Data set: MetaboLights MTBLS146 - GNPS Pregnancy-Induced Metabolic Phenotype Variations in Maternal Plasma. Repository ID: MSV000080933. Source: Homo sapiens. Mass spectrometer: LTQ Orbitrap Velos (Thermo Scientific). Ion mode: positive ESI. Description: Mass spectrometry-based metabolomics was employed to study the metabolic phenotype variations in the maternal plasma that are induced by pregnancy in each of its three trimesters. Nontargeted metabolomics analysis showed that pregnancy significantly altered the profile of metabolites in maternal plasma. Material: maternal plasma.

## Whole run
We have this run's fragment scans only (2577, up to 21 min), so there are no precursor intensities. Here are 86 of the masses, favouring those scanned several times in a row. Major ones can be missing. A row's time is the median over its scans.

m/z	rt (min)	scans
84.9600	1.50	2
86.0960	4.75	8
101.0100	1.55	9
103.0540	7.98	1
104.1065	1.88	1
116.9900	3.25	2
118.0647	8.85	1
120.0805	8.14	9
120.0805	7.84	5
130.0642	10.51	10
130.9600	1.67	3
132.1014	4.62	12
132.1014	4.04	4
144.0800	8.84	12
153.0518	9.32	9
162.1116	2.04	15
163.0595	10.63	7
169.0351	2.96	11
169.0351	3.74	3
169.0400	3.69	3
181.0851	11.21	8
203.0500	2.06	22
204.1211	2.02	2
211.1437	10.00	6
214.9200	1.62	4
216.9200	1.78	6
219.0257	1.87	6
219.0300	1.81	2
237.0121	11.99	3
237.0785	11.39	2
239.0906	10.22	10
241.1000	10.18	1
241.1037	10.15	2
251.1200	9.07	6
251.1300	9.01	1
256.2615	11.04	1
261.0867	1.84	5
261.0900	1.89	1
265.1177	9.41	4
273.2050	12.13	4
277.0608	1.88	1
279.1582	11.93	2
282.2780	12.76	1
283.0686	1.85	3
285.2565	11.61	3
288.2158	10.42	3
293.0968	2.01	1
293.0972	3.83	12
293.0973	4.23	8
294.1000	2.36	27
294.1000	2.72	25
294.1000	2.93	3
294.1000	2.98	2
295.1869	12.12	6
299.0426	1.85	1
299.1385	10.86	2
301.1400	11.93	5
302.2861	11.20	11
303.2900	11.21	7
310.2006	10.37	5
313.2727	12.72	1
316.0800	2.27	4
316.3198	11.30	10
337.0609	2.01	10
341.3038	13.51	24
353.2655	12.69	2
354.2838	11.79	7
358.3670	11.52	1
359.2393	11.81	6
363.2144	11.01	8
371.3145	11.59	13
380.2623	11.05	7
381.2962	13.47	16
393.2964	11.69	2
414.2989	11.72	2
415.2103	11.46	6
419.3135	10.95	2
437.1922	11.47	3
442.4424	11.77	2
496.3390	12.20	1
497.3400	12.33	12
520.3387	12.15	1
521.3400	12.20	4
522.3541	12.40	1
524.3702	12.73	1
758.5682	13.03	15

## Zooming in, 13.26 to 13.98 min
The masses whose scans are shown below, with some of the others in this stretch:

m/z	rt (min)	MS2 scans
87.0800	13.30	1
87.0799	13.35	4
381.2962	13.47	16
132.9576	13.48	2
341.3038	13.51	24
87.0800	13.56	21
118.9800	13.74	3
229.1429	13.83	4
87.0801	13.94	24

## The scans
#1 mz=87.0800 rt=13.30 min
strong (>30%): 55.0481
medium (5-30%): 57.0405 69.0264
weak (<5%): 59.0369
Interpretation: The ion is C5H11O+. This scan alone may not settle the call. Some main peaks are unassigned, so the spectrum may be mixed.

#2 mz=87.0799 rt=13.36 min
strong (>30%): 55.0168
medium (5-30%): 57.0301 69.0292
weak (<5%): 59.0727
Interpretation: The ion is C5H11O+. This scan alone may not settle the call. Some main peaks are unassigned, so the spectrum may be mixed.

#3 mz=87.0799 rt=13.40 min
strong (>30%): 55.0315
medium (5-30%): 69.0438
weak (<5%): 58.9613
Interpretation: Best ion formula, uncertain: C5H11O+. This scan alone may not settle the call. Some main peaks are unassigned, so the spectrum may be mixed.

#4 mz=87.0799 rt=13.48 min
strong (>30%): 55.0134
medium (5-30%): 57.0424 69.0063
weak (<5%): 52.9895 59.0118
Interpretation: Best ion formula, uncertain: C5H11O+. This scan alone may not settle the call. Some main peaks are unassigned, so the spectrum may be mixed.

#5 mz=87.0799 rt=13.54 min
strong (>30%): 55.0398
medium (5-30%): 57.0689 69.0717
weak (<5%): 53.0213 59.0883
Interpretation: The ion is C5H11O+. This scan alone may not settle the call. Some main peaks are unassigned, so the spectrum may be mixed.

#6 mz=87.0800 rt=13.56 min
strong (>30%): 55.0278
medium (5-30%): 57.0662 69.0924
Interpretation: Best ion formula, uncertain: C5H11O+. This scan alone may not settle the call. Some main peaks are unassigned, so the spectrum may be mixed.

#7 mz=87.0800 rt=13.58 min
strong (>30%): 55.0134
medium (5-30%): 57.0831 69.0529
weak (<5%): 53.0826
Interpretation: Best ion formula, uncertain: C5H11O+. This scan alone may not settle the call. Some main peaks are unassigned, so the spectrum may be mixed.

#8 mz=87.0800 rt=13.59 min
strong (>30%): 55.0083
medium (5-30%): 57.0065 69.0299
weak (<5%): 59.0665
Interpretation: Best ion formula, uncertain: C5H11O+. This scan alone may not settle the call. Some main peaks are unassigned, so the spectrum may be mixed.

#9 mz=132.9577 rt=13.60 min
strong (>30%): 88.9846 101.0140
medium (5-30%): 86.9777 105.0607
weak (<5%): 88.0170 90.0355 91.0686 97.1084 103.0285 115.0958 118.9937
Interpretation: Likely inorganic or metal-containing ion. This scan alone may not settle the call. Estimated probability 0.67.

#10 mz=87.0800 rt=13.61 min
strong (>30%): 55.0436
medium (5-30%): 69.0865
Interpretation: Best ion formula, uncertain: C5H11O+. This scan alone may not settle the call. Some main peaks are unassigned, so the spectrum may be mixed.

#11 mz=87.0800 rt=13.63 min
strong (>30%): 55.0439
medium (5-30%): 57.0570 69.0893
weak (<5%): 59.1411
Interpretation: Best ion formula, uncertain: C5H11O+. This scan alone may not settle the call. Some main peaks are unassigned, so the spectrum may be mixed.

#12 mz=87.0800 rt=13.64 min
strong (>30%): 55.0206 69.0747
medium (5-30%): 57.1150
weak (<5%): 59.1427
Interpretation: Best ion formula, uncertain: C5H11O+. This scan alone may not settle the call. Some main peaks are unassigned, so the spectrum may be mixed.

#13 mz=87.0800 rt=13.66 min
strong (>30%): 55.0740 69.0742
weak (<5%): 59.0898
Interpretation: The ion is C5H11O+. This scan alone may not settle the call. Some main peaks are unassigned, so the spectrum may be mixed.

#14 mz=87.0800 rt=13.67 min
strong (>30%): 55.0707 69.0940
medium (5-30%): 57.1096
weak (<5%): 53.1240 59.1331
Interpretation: Best ion formula, uncertain: C5H11O+. This scan alone may not settle the call. Some main peaks are unassigned, so the spectrum may be mixed.

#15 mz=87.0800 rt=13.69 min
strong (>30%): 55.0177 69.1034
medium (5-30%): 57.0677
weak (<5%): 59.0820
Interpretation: Best ion formula, uncertain: C5H11O+. This scan alone may not settle the call. Some main peaks are unassigned, so the spectrum may be mixed.

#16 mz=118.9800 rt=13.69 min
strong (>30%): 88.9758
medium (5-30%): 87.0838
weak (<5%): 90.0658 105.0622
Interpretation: Likely inorganic or metal-containing ion. This scan alone may not settle the call. Estimated probability 0.78.

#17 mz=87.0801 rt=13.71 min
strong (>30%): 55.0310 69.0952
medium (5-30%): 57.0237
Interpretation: Best ion formula, uncertain: C5H11O+. This scan alone may not settle the call. Some main peaks are unassigned, so the spectrum may be mixed.

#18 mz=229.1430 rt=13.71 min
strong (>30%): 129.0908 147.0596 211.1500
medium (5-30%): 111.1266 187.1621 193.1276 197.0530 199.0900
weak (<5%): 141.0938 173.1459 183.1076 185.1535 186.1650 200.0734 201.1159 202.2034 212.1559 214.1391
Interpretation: Best ion formula, uncertain: C12H21O4+. This scan alone may not settle the call. Some main peaks are unassigned, so the spectrum may be mixed.

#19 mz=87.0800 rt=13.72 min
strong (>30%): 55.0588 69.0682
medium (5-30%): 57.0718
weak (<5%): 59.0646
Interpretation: Ion C5H11O+, likely [M+H]+ of C5H10O; structure open. Some main peaks are unassigned, so the spectrum may be mixed.

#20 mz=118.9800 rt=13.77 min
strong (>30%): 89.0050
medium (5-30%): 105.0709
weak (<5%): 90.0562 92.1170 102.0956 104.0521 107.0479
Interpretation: Likely inorganic or metal-containing ion. This scan alone may not settle the call. Estimated probability 0.78.

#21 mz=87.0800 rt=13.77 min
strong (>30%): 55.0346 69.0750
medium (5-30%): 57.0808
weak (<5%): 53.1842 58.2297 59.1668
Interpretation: The ion is C5H11O+. This scan alone may not settle the call. Some main peaks are unassigned, so the spectrum may be mixed.

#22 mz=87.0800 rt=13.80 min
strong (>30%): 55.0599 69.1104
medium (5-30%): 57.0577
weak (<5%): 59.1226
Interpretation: The ion is C5H11O+. This scan alone may not settle the call. Some main peaks are unassigned, so the spectrum may be mixed.

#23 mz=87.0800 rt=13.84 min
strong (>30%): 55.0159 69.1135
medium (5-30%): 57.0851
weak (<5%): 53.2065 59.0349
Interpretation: Best ion formula, uncertain: C5H11O+. This scan alone may not settle the call. Some main peaks are unassigned, so the spectrum may be mixed.

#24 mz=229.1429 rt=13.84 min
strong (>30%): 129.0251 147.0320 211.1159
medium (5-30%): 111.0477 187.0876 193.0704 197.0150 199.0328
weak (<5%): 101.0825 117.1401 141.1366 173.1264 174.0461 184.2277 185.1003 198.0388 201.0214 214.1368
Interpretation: Best ion formula, uncertain: C12H21O4+. This scan alone may not settle the call. Some main peaks are unassigned, so the spectrum may be mixed.

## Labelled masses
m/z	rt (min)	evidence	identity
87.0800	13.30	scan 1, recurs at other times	probably C5H11O+ (the spectrum may be mixed) (perhaps background, or a peak's tail)
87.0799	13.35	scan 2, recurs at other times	probably C5H11O+ (the spectrum may be mixed) (perhaps background, or a peak's tail)
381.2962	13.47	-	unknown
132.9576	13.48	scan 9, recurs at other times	probably an inorganic or metal-containing ion (perhaps background, or a peak's tail)
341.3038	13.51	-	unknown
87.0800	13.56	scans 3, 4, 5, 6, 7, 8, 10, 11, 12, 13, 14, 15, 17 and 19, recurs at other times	probably C5H10O [M+H]+ (the spectrum may be mixed) (perhaps background, or a peak's tail)
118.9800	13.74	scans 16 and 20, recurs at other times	probably an inorganic or metal-containing ion (perhaps background, or a peak's tail)
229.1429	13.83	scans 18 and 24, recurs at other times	tentatively C12H21O4+ (the spectrum may be mixed) (perhaps background, or a peak's tail)
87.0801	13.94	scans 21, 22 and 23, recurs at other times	probably C5H11O+ (the spectrum may be mixed) (perhaps background, or a peak's tail)